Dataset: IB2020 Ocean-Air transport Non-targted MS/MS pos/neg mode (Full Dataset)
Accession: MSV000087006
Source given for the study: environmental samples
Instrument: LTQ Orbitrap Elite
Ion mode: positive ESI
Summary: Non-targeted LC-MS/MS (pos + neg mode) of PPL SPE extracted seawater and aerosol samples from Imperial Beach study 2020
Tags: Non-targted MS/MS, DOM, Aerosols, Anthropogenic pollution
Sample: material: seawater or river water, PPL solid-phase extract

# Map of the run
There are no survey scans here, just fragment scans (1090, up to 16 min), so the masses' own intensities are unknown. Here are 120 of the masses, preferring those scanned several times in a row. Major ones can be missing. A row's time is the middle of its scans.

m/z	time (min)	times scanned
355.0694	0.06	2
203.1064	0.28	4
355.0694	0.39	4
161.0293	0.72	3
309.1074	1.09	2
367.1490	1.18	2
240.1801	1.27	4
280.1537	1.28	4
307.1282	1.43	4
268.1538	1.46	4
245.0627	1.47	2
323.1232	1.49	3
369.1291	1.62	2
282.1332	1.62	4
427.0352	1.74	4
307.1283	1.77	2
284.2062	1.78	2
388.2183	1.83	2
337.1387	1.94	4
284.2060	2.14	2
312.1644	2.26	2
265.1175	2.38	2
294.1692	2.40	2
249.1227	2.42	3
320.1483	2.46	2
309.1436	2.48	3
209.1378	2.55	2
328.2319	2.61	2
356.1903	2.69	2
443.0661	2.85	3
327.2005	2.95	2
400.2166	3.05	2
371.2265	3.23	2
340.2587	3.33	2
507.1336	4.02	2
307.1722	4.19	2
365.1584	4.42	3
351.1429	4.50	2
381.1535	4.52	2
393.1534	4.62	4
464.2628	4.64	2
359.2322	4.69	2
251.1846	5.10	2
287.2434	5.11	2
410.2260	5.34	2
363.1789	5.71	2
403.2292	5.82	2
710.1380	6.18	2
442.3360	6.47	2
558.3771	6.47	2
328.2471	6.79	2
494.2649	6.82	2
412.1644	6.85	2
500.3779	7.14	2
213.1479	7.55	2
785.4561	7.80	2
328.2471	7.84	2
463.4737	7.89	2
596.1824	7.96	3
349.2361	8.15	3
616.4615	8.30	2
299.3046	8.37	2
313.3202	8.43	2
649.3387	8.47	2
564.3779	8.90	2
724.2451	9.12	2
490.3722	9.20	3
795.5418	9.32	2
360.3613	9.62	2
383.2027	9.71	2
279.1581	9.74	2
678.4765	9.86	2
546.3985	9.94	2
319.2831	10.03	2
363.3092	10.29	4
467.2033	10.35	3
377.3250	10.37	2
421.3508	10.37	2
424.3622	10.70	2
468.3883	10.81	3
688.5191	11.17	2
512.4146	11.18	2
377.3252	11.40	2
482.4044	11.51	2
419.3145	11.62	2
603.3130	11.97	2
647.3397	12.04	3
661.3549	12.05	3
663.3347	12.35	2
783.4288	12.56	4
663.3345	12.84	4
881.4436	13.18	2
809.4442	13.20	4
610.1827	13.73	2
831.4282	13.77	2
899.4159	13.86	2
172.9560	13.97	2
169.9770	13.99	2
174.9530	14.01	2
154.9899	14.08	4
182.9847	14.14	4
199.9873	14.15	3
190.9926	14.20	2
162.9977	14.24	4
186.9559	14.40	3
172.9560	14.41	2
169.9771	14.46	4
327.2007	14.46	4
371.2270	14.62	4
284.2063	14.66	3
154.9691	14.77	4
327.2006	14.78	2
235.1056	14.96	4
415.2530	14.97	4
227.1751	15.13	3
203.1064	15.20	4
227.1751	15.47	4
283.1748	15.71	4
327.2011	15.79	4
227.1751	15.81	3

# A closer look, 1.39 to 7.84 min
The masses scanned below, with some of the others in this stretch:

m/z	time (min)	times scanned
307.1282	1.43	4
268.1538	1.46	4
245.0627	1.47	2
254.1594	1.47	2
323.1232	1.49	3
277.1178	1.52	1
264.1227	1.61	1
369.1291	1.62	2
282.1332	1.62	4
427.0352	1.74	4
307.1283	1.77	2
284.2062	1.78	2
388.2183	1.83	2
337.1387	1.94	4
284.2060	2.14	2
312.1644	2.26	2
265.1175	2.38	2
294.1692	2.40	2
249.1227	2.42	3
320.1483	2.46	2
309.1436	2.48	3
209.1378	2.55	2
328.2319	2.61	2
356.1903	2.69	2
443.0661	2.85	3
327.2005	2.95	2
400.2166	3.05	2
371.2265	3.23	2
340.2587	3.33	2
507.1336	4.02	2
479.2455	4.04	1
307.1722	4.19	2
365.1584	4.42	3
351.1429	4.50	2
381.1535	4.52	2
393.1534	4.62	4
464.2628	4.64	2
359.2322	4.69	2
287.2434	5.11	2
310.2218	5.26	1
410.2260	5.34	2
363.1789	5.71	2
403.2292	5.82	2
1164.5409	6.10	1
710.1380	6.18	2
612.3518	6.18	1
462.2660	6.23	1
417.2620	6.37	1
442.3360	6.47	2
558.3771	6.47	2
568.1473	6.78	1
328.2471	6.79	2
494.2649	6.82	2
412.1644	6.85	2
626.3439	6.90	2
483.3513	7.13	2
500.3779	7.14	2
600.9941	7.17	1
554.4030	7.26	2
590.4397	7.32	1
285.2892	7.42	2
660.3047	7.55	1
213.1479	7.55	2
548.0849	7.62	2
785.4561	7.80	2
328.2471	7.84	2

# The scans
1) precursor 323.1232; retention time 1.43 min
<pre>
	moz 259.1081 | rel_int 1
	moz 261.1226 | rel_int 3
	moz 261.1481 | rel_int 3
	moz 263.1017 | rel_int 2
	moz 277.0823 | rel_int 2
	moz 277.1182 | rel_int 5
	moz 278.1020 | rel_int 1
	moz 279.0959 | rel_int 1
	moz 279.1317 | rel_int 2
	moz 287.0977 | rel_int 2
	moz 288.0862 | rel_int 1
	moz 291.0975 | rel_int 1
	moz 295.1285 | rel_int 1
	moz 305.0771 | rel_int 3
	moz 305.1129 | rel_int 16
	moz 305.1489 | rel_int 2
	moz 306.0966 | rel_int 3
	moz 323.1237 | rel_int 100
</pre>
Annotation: Neutral losses: NH3 to 306.0966, H2O to 305.1129, CH2O2 to 277.1182, C2H4O2 to 263.1017. Candidate ion formulas, none certain: C13H21ClN4NaO2+ 0.36.

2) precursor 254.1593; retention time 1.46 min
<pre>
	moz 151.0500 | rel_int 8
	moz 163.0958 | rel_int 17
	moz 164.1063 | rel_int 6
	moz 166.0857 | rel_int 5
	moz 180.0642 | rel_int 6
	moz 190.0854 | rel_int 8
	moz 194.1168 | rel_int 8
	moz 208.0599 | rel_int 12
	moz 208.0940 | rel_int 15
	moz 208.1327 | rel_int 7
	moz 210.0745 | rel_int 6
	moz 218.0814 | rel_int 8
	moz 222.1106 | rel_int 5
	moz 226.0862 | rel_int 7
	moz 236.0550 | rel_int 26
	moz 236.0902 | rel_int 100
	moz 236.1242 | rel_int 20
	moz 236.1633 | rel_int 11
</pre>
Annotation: The ion is C10H24NO6+. This scan alone may not settle the call.

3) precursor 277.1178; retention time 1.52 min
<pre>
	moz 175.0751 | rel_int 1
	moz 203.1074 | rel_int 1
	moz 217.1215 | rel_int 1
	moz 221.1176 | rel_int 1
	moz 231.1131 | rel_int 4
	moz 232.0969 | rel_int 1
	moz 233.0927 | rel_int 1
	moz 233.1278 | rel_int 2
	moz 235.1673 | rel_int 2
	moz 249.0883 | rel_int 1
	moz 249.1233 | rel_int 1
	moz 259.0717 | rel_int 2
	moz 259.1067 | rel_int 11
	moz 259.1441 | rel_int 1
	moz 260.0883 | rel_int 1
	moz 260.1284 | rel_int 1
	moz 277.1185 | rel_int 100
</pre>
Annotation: Reads as calcium adduct ion (CaC11H22N2O2Na+). Estimated probability 0.65.

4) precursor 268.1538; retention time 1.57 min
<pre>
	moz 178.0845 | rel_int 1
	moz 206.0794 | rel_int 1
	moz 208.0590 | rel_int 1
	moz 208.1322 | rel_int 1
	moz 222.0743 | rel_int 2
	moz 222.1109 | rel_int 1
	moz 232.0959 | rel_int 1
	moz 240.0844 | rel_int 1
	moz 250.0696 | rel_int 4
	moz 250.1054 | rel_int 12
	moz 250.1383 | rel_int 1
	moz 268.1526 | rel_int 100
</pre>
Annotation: The ion is C14H22NO4+. This ion alone may not settle the call.

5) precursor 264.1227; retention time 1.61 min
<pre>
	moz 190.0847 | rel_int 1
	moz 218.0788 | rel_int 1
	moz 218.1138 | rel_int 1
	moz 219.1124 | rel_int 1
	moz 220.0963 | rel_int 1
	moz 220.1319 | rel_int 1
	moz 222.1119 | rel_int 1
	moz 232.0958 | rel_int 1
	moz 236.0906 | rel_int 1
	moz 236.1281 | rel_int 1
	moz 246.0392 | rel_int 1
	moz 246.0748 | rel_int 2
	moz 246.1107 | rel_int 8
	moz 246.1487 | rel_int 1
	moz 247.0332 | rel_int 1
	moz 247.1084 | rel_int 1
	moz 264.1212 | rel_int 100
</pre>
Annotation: Likely formula C14H17NO4 ([M+H]+, ion C14H18NO4+). Estimated probability 0.70.
Peak formulas, by exact mass:
  190.0847 C11H12NO2+ loss of C3H6O2
  218.0788 C12H12NO3+ loss of C2H6O
  220.0963 C12H14NO3+ loss of C2H4O
  220.1319 C13H18NO2+ loss of CO2
  222.1119 C12H16NO3+ loss of C2H2O
  232.0958 C13H14NO3+ loss of CH4O
  236.0906 C12H14NO4+ loss of C2H4
  246.1107 C14H16NO3+ loss of H2O
  264.1212 C14H18NO4+ precursor

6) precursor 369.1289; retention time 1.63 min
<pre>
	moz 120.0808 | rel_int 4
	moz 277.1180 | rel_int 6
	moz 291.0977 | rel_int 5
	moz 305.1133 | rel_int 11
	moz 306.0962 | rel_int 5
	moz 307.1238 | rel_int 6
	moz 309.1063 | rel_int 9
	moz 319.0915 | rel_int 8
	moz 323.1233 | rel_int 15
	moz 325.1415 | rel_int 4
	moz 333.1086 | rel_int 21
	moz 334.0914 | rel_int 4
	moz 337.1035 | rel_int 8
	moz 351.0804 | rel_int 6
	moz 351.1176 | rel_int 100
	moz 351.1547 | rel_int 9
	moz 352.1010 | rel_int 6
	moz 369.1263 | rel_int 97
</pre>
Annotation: Likely formula C16H20N2O8 ([M+H]+, ion C16H21N2O8+). Estimated probability 0.83.
Peak formulas, by exact mass:
  306.0962 C15H16NO6+ loss of CH5NO2
  309.1063 C14H17N2O6+ loss of C2H4O2
  319.0915 C15H15N2O6+
  351.1176 C16H19N2O7+ loss of H2O
  352.1010 C16H18NO8+ loss of NH3
  369.1263 C16H21N2O8+ precursor

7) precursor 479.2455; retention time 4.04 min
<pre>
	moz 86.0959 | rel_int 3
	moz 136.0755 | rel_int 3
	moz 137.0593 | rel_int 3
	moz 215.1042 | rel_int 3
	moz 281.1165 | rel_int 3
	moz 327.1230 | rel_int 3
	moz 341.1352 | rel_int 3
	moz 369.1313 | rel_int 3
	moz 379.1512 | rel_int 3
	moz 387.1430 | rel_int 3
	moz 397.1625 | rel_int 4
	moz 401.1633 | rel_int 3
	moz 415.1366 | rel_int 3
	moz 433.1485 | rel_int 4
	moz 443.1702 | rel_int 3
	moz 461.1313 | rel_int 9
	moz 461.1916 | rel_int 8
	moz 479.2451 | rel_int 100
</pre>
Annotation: Small ions: 137.0593 C8H9O2+, 86.0959 C5H12N+. Often a marker: 86.0959 (leucine or isoleucine immonium); isomers are possible.

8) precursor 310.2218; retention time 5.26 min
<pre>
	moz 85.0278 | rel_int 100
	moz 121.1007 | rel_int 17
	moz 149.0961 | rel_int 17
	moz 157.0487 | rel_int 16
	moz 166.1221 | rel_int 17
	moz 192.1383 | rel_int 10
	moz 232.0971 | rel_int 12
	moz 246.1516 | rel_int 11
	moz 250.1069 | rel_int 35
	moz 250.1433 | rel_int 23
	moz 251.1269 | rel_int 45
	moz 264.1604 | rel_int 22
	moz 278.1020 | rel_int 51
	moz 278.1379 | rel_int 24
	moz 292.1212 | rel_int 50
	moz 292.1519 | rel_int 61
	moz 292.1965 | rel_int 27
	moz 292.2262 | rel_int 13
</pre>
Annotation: Small ions: 85.0278 C4H5O2+.

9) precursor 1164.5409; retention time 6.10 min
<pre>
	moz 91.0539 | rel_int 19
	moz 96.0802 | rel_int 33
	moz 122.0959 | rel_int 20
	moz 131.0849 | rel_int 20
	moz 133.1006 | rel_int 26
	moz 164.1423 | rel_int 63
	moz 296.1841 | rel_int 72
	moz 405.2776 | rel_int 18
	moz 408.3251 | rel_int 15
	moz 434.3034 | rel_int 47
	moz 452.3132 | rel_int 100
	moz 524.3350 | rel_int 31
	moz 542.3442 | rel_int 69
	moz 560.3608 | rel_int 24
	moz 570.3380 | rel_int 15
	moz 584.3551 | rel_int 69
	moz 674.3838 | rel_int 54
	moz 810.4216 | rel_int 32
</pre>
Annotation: Small ions: 164.1423 C11H18N+, 133.1006 C10H13+, 131.0849 C10H11+, 122.0959 C8H12N+, 96.0802 C6H10N+, 91.0539 C7H7+. Often a marker: 91.0539 (benzyl or tropylium); isomers are possible.

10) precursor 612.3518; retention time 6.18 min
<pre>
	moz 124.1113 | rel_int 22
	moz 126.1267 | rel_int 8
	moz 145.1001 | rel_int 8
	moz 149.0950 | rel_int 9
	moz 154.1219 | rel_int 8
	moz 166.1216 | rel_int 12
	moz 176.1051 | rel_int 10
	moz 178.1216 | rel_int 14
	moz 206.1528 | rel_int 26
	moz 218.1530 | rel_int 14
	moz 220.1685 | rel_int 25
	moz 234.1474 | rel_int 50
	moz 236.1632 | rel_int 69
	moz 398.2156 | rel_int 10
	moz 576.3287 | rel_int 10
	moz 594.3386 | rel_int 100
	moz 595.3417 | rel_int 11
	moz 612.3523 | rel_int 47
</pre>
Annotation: Ion formula probably C35H50NO8+. Estimated probability 0.61.
Peak formulas, by exact mass:
  124.1113 C8H14N+
  126.1267 C8H16N+
  145.1001 C11H13+
  149.0950 C10H13O+
  154.1219 C9H16NO+
  166.1216 C10H16NO+
  176.1051 C11H14NO+
  178.1216 C11H16NO+
  206.1528 C13H20NO+
  218.1530 C14H20NO+
  220.1685 C14H22NO+
  234.1474 C14H20NO2+
  236.1632 C14H22NO2+
  398.2156 C20H32NO7+
  576.3287 C35H46NO6+ loss of 2 H2O
  594.3386 C35H48NO7+ loss of H2O
  612.3523 C35H50NO8+ precursor
Candidates for C35H49NO8 [M+H]+, with the chance of each:
  CC=C(C)C1OC2(CC(=NOC)C1C)CC1CC(CC=C(C)CC(C)C=CC=C3COC4C(O)C(C)=CC(C(=O)O1)C34O)O2, p=14%
  other, p=86%

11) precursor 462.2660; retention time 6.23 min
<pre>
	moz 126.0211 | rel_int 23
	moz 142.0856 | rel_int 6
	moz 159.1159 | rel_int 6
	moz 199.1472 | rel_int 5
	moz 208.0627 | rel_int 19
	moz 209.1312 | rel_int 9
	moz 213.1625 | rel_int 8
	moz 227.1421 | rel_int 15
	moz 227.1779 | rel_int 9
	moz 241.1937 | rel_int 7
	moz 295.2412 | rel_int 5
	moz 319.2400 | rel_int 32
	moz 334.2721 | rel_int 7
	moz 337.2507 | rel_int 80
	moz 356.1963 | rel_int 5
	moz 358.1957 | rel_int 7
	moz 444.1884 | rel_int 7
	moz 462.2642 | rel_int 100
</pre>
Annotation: Ion formula probably C26H40NO4S+. Estimated probability 0.64.
Peak formulas, by exact mass:
  126.0211 C2H8NO3S+
  142.0856 C7H12NO2+
  159.1159 C12H15+
  199.1472 C15H19+
  208.0627 C7H14NO4S+
  209.1312 C16H17+
  213.1625 C16H21+
  227.1421 C16H19O+
  227.1779 C17H23+
  241.1937 C18H25+
  295.2412 C22H31+
  319.2400 C24H31+
  334.2721 C21H36NO2+
  337.2507 C24H33O+
  462.2642 C26H40NO4S+ precursor

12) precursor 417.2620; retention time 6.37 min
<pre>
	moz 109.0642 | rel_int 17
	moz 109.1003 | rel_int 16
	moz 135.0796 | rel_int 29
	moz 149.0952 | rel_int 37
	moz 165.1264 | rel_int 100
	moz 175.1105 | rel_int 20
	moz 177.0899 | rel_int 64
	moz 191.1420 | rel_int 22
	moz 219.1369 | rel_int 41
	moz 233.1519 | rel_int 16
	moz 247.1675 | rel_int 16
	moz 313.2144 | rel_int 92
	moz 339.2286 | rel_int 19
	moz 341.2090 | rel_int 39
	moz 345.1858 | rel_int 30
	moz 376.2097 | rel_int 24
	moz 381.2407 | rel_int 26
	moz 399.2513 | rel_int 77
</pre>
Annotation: The ion is C25H37O5+. Estimated probability 0.99.
Peak formulas, by exact mass:
  109.0642 C7H9O+
  109.1003 C8H13+
  135.0796 C9H11O+
  149.0952 C10H13O+
  165.1264 C11H17O+
  175.1105 C12H15O+
  177.0899 C11H13O2+
  191.1420 C13H19O+
  219.1369 C14H19O2+
  233.1519 C15H21O2+
  247.1675 C16H23O2+
  313.2144 C21H29O2+
  339.2286 C23H31O2+ loss of C2H6O3
  341.2090 C22H29O3+ loss of C3H8O2
  381.2407 C25H33O3+ loss of 2 H2O
  399.2513 C25H35O4+ loss of H2O

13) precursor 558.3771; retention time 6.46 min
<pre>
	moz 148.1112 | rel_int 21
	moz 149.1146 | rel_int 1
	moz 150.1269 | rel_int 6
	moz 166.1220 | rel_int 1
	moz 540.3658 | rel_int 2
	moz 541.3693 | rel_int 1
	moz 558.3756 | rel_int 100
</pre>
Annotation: Ion formula probably C33H52NO6+. This ion alone may not settle the call. Estimated probability 0.58.
Peak formulas, by exact mass:
  148.1112 C10H14N+
  150.1269 C10H16N+
  540.3658 C33H50NO5+ loss of H2O
  558.3756 C33H52NO6+ precursor

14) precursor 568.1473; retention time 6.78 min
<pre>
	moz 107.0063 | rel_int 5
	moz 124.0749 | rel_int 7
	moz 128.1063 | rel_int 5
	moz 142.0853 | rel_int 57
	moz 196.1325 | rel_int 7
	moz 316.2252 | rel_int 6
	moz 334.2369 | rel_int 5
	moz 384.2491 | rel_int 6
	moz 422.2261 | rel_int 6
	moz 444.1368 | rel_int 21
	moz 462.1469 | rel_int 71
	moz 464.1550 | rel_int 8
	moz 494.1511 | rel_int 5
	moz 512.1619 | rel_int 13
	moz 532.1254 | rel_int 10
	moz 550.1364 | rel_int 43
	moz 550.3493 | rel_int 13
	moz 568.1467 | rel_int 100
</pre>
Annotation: Neutral losses: H2O to 550.1364, 2 H2O to 532.1254. Small ions: 142.0853 C7H12NO2+, 128.1063 C7H14NO+, 124.0749 C7H10NO+.

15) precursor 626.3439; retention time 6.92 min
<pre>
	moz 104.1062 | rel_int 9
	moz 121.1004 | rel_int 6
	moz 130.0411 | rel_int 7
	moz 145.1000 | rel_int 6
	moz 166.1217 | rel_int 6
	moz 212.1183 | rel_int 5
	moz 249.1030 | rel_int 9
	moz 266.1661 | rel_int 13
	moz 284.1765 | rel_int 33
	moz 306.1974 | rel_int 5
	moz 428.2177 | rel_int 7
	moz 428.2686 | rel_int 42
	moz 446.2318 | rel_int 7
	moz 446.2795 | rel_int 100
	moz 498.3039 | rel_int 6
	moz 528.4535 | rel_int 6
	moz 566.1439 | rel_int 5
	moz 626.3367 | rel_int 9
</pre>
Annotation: Neutral losses: C6H12O6 to 446.2795. Candidate ion formulas, none certain: C32H53NO9P+ 0.54. If C32H53NO9P+: fragments: 446.2795 C26H41NO3P+, 428.2177 C21H35NO6P+, 166.1217 C10H16NO+, 145.1000 C11H13+, 121.1004 C9H13+, 104.1062 C5H14NO+.

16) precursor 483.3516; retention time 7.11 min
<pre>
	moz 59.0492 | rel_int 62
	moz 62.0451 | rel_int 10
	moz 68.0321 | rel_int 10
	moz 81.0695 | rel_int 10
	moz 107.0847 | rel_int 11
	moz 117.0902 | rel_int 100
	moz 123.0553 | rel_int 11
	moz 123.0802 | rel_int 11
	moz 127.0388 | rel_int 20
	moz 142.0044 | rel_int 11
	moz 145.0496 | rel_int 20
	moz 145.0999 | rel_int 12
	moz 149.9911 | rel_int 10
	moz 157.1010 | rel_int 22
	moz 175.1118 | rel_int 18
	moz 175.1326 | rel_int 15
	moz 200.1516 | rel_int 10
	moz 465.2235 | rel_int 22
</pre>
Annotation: [M+H]+ of C24H50O9, probably PPG (8), CC(O)COC(C)COC(C)COC(C)COC(C)COC(C)COC(C)COC(C)CO. Estimated probability 0.77. Class: Organooxygen compounds.
Peak formulas, by exact mass:
  59.0492 C3H7O+
  81.0695 C6H9+
  107.0847 C8H11+
  117.0902 C6H13O2+
  123.0802 C8H11O+
  127.0388 C6H7O3+
  145.0999 C11H13+
  157.1010 C12H13+
  175.1326 C9H19O3+
Candidates for C24H50O9 [M+H]+, with the chance of each:
  PPG (8), CC(O)COC(C)COC(C)COC(C)COC(C)COC(C)COC(C)COC(C)CO, p=77%
  CC(O)COC(C)COC(C)COC(C)COCC(C)OCC(C)OCC(C)OCC(C)O, p=17%
  other, p=6%

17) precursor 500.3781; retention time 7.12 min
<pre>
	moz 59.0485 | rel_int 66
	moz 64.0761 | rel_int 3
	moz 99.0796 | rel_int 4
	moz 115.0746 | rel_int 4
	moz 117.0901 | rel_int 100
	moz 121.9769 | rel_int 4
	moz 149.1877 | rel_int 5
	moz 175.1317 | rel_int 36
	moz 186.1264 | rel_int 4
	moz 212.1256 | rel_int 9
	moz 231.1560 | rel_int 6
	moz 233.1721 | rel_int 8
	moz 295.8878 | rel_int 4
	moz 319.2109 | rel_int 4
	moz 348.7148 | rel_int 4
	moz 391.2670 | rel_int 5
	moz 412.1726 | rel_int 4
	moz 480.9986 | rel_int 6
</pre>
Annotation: Tentatively PPG (8), CC(O)COC(C)COC(C)COC(C)COC(C)COC(C)COC(C)COC(C)CO (C24H50O9, [M+NH4]+). Estimated probability 0.69. Class: Organooxygen compounds.
Peak formulas, by exact mass:
  59.0485 C3H7O+
  115.0746 C6H11O2+
  117.0901 C6H13O2+
  175.1317 C9H19O3+
Candidates for C24H50O9 [M+NH4]+, with the chance of each:
  PPG (8), CC(O)COC(C)COC(C)COC(C)COC(C)COC(C)COC(C)COC(C)CO, p=69%
  CC(O)COC(C)COC(C)COC(C)COCC(C)OCC(C)OCC(C)OCC(C)O, p=6%
  other, p=25%

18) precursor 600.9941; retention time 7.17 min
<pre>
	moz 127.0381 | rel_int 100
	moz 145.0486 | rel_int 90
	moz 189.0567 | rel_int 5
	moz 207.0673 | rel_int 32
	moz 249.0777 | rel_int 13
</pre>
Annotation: Small ions: 145.0486 C6H9O4+, 127.0381 C6H7O3+.

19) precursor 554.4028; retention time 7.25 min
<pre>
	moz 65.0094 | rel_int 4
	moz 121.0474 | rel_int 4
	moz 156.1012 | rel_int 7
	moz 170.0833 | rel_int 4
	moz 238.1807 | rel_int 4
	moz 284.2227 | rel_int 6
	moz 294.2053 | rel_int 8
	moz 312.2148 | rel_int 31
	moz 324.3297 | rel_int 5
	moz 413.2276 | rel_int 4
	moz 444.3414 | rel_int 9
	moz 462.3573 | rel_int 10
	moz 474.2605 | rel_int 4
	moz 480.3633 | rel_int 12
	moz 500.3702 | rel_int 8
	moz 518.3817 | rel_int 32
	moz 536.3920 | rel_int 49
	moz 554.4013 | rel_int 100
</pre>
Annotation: Likely formula C31H55NO7 ([M+H]+, ion C31H56NO7+). Estimated probability 0.71.
Peak formulas, by exact mass:
  156.1012 C8H14NO2+
  294.2053 C17H28NO3+
  312.2148 C17H30NO4+
  480.3633 C28H50NO5+ loss of C3H6O2
  500.3702 C31H50NO4+ loss of 3 H2O
  518.3817 C31H52NO5+ loss of 2 H2O
  536.3920 C31H54NO6+ loss of H2O
  554.4013 C31H56NO7+ precursor

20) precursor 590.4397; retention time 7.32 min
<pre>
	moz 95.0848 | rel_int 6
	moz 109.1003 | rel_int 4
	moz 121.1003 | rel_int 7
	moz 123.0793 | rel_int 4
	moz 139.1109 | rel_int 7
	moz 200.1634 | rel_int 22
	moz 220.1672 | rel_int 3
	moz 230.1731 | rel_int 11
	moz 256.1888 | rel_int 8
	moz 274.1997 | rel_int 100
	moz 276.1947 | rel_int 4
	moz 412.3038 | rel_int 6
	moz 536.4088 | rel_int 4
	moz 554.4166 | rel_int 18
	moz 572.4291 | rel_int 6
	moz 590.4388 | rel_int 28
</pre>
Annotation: Ion formula probably C35H60NO6+. Estimated probability 0.84.
Peak formulas, by exact mass:
  95.0848 C7H11+
  121.1003 C9H13+
  139.1109 C9H15O+
  200.1634 C11H22NO2+
  230.1731 C12H24NO3+
  256.1888 C14H26NO3+
  274.1997 C14H28NO4+
  276.1947 C17H26NO2+
  412.3038 C23H42NO5+
  554.4166 C35H56NO4+ loss of 2 H2O
  572.4291 C35H58NO5+ loss of H2O
  590.4388 C35H60NO6+ precursor

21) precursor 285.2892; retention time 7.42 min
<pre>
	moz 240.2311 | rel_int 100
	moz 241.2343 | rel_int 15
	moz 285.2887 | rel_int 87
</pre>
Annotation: Likely formula C17H36N2O ([M+H]+, ion C17H37N2O+). Estimated probability 0.74.
Peak formulas, by exact mass:
  240.2311 C15H30NO+ loss of C2H7N
  285.2887 C17H37N2O+ precursor
Candidates for C17H36N2O [M+H]+, with the chance of each:
  N-[3-(Dimethylamino)propyl]dodecanamide, CCCCCCCCCCCC(=O)NCCCN(C)C, p=40%
  N-[2-(dimethylamino)ethyl]tridecanamide, CCCCCCCCCCCCC(=O)NCCN(C)C, p=7%
  N-[3-(ethylamino)propyl]dodecanamide, CCCCCCCCCCCC(=O)NCCCNCC, p=5%
  other, p=48%

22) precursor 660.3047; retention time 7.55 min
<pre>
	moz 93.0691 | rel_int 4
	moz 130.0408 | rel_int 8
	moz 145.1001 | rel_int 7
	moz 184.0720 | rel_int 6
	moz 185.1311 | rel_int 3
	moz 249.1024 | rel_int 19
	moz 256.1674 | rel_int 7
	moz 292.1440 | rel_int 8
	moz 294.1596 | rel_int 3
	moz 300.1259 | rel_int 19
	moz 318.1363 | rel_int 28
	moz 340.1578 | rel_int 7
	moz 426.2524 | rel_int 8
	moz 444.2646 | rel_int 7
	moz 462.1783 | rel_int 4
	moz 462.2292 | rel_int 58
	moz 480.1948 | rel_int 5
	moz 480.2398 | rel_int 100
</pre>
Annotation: Neutral losses: C6H12O6 to 480.2398. Small ions: 145.1001 C11H13+.

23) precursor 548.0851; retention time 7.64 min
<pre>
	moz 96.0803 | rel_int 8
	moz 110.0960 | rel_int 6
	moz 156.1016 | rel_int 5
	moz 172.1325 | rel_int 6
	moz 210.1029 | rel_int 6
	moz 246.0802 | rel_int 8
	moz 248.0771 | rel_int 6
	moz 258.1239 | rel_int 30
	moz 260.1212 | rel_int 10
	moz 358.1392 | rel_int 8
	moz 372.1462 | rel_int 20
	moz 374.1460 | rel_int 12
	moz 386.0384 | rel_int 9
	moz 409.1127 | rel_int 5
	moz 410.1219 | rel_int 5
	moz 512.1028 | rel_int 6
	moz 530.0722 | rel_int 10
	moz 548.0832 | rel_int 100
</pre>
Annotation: Neutral losses: H2O to 530.0722. Small ions: 172.1325 C9H18NO2+, 110.0960 C7H12N+, 96.0803 C6H10N+.

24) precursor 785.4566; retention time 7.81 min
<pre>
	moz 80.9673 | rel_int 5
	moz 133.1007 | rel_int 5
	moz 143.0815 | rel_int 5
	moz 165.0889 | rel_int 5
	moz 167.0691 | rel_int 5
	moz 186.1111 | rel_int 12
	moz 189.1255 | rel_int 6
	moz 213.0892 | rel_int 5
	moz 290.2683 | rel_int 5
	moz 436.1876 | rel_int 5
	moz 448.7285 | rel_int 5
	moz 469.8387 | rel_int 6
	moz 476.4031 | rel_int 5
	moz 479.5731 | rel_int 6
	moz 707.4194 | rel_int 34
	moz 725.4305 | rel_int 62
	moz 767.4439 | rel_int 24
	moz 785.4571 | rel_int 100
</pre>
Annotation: Neutral losses: H2O to 767.4439. Small ions: 133.1007 C10H13+.

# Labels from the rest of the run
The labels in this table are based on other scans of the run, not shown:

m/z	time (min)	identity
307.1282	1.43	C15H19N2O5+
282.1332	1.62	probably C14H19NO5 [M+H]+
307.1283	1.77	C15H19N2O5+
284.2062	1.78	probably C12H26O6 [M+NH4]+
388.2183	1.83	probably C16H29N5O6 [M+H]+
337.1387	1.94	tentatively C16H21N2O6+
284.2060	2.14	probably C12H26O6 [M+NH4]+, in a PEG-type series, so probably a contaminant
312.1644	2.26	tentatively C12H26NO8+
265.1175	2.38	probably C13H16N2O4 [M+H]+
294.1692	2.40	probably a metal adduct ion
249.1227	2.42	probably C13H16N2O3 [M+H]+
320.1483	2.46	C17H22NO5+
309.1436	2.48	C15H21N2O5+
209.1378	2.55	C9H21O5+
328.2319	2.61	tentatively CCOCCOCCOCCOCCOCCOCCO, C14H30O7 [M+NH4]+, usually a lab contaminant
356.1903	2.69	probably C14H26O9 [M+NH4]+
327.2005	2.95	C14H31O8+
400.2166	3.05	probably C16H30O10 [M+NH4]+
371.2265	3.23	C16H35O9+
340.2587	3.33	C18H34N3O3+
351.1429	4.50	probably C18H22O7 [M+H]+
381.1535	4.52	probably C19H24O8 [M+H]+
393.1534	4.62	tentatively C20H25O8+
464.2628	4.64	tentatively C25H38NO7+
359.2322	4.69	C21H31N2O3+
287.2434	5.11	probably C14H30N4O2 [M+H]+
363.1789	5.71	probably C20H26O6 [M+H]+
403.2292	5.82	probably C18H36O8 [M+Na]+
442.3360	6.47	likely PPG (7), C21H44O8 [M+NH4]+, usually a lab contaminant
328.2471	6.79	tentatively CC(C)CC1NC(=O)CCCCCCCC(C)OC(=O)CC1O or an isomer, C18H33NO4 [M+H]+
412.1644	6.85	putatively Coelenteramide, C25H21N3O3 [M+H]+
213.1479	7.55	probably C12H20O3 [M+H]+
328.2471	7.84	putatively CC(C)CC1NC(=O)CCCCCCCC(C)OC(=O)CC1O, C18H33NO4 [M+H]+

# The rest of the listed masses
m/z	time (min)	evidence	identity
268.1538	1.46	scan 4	probably C14H22NO4+
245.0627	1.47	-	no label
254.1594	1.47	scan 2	probably C10H24NO6+
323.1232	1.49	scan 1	no label
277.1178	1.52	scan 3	probably a calcium adduct ion
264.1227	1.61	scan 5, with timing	probably [M+H-H2O]+ of the molecule that gives 282.1332 (C14H19NO5)
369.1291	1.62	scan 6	probably C16H20N2O8 [M+H]+
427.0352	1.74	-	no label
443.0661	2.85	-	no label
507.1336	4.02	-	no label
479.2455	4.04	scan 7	no label
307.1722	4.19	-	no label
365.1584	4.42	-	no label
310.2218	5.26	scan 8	no label
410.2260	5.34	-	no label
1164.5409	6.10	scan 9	no label
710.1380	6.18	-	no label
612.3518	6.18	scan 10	tentatively C35H50NO8+
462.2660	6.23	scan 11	tentatively C26H40NO4S+
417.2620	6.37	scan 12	C25H37O5+
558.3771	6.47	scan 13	tentatively C33H52NO6+
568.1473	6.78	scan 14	no label
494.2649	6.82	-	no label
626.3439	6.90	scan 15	no label
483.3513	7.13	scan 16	likely PPG (8), C24H50O9 [M+H]+, usually a lab contaminant
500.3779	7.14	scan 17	tentatively PPG (8), C24H50O9 [M+NH4]+, usually a lab contaminant
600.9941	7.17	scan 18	no label
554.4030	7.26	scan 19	probably C31H55NO7 [M+H]+
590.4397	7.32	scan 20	tentatively C35H60NO6+
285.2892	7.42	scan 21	probably C17H36N2O [M+H]+
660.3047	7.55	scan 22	no label
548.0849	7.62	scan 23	no label
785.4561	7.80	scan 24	no label

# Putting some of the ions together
- At 1.62 min, 2 masses probably come from one molecule, C14H19NO5: 282.1332 [M+H]+ and 264.1227 [M+H-H2O]+.